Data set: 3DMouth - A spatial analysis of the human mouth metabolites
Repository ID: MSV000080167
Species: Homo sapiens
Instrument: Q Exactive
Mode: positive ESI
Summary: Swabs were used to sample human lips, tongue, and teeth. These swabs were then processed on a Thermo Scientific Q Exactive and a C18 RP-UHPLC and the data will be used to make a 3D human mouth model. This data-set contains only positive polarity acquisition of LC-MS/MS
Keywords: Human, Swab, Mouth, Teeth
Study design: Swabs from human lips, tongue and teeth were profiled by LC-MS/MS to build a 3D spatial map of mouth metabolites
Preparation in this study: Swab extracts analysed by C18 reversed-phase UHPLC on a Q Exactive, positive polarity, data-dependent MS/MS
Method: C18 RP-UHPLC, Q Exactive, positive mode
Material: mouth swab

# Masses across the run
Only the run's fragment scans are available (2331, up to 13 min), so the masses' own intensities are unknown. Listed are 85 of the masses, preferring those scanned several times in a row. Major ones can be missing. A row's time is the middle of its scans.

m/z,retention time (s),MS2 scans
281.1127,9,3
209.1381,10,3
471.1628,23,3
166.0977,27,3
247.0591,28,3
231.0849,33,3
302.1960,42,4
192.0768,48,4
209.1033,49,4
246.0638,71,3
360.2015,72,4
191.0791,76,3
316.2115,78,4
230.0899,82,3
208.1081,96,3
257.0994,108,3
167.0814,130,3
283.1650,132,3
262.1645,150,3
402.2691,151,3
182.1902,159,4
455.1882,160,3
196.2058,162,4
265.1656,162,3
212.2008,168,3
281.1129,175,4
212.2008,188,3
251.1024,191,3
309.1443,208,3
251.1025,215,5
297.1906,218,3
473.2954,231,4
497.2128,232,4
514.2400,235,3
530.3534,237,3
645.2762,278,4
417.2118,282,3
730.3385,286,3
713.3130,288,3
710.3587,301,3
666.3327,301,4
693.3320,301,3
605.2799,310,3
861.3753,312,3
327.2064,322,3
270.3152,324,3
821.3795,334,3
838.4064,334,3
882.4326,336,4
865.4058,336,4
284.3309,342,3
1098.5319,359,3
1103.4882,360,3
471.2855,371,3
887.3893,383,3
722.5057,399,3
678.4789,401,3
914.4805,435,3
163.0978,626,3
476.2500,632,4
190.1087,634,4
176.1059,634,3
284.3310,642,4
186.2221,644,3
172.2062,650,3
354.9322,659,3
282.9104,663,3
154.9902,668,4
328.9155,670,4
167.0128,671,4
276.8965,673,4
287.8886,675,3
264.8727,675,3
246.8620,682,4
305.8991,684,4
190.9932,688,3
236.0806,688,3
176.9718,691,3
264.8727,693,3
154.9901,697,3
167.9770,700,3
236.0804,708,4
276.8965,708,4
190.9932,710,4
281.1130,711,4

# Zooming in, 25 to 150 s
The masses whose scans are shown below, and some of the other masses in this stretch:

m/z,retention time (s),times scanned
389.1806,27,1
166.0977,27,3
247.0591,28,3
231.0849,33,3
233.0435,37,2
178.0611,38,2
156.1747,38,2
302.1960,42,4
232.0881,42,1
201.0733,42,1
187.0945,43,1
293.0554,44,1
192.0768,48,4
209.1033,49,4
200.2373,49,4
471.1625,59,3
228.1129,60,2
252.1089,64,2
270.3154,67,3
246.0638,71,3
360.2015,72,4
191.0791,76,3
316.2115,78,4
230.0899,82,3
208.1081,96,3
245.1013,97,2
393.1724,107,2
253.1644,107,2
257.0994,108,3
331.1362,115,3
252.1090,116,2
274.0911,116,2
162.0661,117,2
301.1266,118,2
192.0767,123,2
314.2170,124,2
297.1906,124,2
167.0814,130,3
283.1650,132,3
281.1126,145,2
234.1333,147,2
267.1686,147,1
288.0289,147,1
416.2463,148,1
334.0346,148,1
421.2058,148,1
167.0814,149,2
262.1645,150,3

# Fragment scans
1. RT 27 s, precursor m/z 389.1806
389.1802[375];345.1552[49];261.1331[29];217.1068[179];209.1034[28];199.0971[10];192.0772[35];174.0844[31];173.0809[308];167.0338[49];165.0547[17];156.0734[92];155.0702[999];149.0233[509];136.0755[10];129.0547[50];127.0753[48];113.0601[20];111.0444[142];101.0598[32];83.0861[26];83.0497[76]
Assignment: [M+H]+ of C18H28O9; best candidate, uncertain: 1,4,7,14,17-pentaoxacyclotricosane-8,13,18,23-tetrone, O=C1CCCCC(=O)OCCOC(=O)CCCCC(=O)OCCOCCO1. Confidence 0.65.
Chance of each structure for C18H28O9 [M+H]+: 1,4,7,14,17-pentaoxacyclotricosane-8,13,18,23-tetrone, O=C1CCCCC(=O)OCCOC(=O)CCCCC(=O)OCCOCCO1, p=65%; other, p=35%
Assigned peaks: m/z 389.1802 precursor; m/z 345.1552 C16H25O8+ (loss of C2H4O); m/z 217.1068 C10H17O5+ (loss of C8H12O4); m/z 173.0809 C8H13O4+; m/z 167.0338 C8H7O4+; m/z 149.0233 C8H5O3+; m/z 129.0547 C6H9O3+; m/z 127.0753 C7H11O2+; m/z 111.0444 C6H7O2+; m/z 83.0497 C5H7O+

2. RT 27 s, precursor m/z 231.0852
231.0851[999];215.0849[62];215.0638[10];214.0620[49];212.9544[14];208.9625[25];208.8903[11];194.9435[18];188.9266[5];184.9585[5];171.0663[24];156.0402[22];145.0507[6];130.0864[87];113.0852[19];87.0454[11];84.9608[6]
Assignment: Ion formula probably C9H12N4NaO2+. Another ion of the same compound would help confirm this.

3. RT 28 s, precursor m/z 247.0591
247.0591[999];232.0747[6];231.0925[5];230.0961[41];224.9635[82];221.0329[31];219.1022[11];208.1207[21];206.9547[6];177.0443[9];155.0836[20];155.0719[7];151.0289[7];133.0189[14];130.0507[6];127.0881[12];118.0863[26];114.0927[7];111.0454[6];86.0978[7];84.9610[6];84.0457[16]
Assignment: Ion formula probably C9H12KN4O2+. Another ion of the same compound would help confirm this.

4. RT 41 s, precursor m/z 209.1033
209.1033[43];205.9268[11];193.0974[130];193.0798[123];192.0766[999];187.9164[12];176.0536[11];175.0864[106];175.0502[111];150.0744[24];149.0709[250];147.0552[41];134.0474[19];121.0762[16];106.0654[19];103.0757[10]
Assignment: C9H13N4O2+; most likely C9H12N4O2 as [M+H]+. No structure assigned. Confidence 0.72.
Chance of each structure for C9H12N4O2 [M+H]+: [3-(carbamoylamino)-4-methylphenyl]urea, Cc1ccc(NC(N)=O)cc1NC(N)=O, p=41%; [3-(carbamoylamino)-2-methylphenyl]urea, Cc1c(NC(N)=O)cccc1NC(N)=O, p=3%; other, p=56%
Assigned peaks: m/z 209.1033 precursor; m/z 192.0766 C9H10N3O2+ (loss of NH3); m/z 149.0709 C8H9N2O+ (loss of CH4N2O); m/z 147.0552 C8H7N2O+ (loss of CH6N2O)

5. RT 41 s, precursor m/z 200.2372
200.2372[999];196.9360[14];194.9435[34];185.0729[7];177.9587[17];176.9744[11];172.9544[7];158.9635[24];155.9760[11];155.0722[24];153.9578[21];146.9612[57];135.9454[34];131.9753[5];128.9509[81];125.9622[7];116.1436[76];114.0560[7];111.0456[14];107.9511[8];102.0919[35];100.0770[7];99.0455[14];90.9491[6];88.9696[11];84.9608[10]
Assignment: Ion formula C13H30N+; adduct and structure open. A better scan would help confirm this.

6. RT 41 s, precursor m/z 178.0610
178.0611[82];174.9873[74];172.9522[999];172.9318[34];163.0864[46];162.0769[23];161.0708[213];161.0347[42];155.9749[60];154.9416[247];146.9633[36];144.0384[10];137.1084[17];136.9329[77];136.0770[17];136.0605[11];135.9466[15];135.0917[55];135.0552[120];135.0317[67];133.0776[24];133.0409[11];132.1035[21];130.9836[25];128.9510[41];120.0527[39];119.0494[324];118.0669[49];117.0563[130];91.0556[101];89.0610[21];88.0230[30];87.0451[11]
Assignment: Ion formula C8H8N3O2+; adduct and structure open. Much of the strong signal is not assigned to this ion.

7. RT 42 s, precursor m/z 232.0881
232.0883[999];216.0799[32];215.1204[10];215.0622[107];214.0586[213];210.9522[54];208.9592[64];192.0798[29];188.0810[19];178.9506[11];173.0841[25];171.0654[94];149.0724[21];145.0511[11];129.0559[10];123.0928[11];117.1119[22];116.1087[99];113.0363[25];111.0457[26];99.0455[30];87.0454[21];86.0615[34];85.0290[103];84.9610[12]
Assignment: Neutral losses: NH3 to 215.0622. By mass alone: 123.0928 C7H11N2+, 87.0454 C4H7O2+, 86.0615 C4H8NO+.

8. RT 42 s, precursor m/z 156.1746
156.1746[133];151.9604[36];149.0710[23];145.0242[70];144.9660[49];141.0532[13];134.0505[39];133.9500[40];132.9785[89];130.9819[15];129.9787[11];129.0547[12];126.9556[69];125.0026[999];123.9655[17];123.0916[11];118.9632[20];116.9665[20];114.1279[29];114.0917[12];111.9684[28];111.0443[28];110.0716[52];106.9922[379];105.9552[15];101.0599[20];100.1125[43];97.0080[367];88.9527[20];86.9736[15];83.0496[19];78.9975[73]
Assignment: Ion formula C10H22N+; adduct and structure open. Much of the strong signal is not assigned to this ion.

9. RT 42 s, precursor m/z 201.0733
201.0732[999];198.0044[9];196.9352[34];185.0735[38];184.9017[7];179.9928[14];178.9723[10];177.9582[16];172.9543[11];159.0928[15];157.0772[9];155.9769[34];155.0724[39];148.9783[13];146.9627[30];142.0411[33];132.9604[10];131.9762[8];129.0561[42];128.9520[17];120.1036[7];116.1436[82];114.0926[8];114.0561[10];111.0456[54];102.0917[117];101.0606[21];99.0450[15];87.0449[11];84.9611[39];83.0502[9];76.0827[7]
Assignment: Ion formula probably C7H14NaO5+. This spectrum alone may not be enough to confirm it.

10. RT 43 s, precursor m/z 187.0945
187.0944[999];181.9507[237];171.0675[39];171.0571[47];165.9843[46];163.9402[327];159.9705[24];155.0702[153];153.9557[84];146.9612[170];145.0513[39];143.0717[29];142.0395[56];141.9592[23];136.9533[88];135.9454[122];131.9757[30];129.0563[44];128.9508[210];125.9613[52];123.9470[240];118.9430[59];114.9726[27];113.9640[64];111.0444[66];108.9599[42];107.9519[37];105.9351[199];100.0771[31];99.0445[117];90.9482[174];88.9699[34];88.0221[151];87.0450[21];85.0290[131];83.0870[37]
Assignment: Reads as inorganic or metal-containing ion. Confidence 0.80.

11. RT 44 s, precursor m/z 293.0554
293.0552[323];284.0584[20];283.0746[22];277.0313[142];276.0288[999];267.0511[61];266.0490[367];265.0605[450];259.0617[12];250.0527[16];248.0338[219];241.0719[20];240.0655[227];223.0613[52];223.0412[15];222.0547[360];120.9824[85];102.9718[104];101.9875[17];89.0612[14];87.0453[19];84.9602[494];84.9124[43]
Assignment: Probably not a sample metabolite as such: iron adduct ion, FeC10H18N2O3Na+. Confidence 0.80.

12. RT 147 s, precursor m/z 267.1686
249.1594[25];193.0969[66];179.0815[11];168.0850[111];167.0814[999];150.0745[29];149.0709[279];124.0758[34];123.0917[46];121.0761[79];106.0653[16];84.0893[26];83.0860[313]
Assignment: Ion formula probably C14H23N2O3+. Confidence 0.86.
Assigned peaks: m/z 193.0969 C10H13N2O2+ (loss of C4H10O); m/z 167.0814 C8H11N2O2+ (loss of C6H12O); m/z 149.0709 C8H9N2O+ (loss of C6H14O2); m/z 123.0917 C7H11N2+ (loss of C7H12O3); m/z 121.0761 C7H9N2+ (loss of C7H14O3); m/z 83.0860 C6H11+ (loss of C8H12N2O3)

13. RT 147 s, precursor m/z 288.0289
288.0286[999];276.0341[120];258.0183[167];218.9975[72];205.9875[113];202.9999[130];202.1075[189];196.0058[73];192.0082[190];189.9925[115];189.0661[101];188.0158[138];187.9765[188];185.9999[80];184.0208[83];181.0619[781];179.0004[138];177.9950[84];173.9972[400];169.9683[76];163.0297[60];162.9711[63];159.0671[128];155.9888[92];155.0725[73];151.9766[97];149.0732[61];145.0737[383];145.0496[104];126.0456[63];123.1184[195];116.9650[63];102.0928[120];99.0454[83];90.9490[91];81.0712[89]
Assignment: Neutral losses: CH2O to 258.0183, C5H8O4 to 155.9888. By mass alone: 81.0712 C6H9+.

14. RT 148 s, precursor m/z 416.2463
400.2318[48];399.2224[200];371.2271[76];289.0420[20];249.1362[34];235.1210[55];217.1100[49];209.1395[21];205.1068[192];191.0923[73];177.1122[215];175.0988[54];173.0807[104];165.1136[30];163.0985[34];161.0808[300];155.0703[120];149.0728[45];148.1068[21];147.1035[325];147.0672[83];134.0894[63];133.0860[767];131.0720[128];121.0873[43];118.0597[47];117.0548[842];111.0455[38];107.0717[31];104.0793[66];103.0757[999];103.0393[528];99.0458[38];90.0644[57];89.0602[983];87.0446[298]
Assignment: Tentatively COC(=O)COCCOCCOCCOCCOCCOCCOCCO or a related isomer (C17H34O10, [M+NH4]+). Confidence 0.50.
Assigned peaks: m/z 399.2224 C17H35O10+ (loss of NH3); m/z 371.2271 C16H35O9+ (loss of CH3NO); m/z 205.1068 C9H17O5+; m/z 191.0923 C8H15O5+; m/z 177.1122 C8H17O4+; m/z 175.0988 C8H15O4+; m/z 173.0807 C8H13O4+; m/z 161.0808 C7H13O4+; m/z 147.1035 C7H15O3+; m/z 147.0672 C6H11O4+; m/z 131.0720 C6H11O3+; m/z 121.0873 C5H13O3+; m/z 117.0548 C5H9O3+; m/z 103.0757 C5H11O2+; m/z 103.0393 C4H7O3+; m/z 89.0602 C4H9O2+; m/z 87.0446 C4H7O2+

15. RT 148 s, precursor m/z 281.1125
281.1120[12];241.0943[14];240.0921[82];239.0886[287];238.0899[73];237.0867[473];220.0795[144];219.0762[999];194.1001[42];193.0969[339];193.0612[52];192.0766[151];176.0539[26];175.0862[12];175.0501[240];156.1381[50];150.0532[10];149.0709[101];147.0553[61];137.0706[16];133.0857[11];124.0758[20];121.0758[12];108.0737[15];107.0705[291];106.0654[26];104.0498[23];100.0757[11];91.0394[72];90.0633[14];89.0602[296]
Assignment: Neutral losses: C5H8O4 to 149.0709. By mass alone: 107.0705 C4H11O3+, 89.0602 C4H9O2+. Often a marker: 89.0602 (polyethylene glycol unit); isomers are possible. Candidate ion formulas, none certain: C13H17N2O5+, score 0.36.

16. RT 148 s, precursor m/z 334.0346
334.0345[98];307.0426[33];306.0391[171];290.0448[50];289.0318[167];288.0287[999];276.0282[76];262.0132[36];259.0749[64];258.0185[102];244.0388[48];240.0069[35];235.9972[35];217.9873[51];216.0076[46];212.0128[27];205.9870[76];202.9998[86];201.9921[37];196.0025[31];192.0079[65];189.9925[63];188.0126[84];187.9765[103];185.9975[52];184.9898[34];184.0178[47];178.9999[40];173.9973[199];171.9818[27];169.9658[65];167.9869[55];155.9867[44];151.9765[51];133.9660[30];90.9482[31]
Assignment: Probably not a sample metabolite as such: iron adduct ion, FeC11H18O8+. Confidence 0.80.

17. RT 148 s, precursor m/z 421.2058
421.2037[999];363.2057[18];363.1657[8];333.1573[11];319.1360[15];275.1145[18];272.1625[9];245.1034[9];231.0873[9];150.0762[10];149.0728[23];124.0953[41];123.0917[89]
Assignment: Ion formula C17H34NaO10+; adduct and structure open. Another ion of the same compound would help confirm this.

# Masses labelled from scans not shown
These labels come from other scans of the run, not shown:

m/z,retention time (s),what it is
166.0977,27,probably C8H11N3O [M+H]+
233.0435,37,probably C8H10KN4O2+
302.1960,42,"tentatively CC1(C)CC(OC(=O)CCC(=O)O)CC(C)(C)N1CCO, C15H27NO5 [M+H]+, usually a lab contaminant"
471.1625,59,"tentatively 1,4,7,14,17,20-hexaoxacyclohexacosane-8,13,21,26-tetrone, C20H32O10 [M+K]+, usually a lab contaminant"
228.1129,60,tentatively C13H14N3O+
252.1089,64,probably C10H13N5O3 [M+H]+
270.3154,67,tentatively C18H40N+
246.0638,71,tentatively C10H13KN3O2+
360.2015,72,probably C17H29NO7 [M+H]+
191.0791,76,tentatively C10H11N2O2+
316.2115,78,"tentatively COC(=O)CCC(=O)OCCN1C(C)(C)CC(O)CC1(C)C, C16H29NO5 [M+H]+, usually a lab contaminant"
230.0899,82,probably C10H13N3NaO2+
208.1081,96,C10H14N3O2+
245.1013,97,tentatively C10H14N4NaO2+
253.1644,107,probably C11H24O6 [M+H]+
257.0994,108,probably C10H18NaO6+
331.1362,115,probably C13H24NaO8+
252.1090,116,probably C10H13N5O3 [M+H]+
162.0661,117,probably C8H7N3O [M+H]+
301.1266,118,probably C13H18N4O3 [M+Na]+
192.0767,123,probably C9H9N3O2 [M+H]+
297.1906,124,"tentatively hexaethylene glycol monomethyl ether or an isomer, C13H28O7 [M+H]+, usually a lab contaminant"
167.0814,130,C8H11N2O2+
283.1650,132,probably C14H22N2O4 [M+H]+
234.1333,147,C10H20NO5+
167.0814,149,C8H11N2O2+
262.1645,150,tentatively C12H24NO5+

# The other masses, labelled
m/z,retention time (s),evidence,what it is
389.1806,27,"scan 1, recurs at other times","tentatively 1,4,7,14,17-pentaoxacyclotricosane-8,13,18,23-tetrone, C18H28O9 [M+H]+, usually a lab contaminant (perhaps background, or a peak's tail)"
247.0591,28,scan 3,tentatively C9H12KN4O2+
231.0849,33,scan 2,tentatively C9H12N4NaO2+
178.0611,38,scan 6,probably C8H8N3O2+ (the spectrum may be mixed)
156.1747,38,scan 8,probably C10H22N+ (the spectrum may be mixed)
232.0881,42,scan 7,unassigned
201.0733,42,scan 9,tentatively C7H14NaO5+
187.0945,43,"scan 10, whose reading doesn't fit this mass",unassigned
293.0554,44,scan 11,probably an iron adduct ion
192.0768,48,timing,probably [M+H-NH3]+ of the molecule that gives 209.1033 (C9H12N4O2)
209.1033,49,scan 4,probably C9H12N4O2 [M+H]+
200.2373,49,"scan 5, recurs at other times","probably C13H30N+ (perhaps background, or a peak's tail)"
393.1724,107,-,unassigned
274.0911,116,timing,probably [M+Na]+ of the molecule that gives 252.1090 (C10H13N5O3)
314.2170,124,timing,"probably [M+NH4]+ of the molecule that gives 297.1906 (tentatively hexaethylene glycol monomethyl ether or an isomer), usually a lab contaminant"
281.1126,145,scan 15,unassigned
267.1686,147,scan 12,tentatively C14H23N2O3+
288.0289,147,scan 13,unassigned
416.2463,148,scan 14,"tentatively COC(=O)COCCOCCOCCOCCOCCOCCOCCO or an isomer, C17H34O10 [M+NH4]+, usually a lab contaminant"
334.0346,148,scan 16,probably an iron adduct ion
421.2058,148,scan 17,probably C17H34NaO10+

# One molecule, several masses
- At 49 s, 2 masses probably come from one molecule, C9H12N4O2: 209.1033 [M+H]+ and 192.0768 [M+H-NH3]+.
- At 116 s, 2 masses probably come from one molecule, C10H13N5O3: 252.1090 [M+H]+ and 274.0911 [M+Na]+.
- At 124 s, 2 masses probably come from one molecule, tentatively hexaethylene glycol monomethyl ether or an isomer (C13H28O7), usually a lab contaminant: 297.1906 [M+H]+ and 314.2170 [M+NH4]+.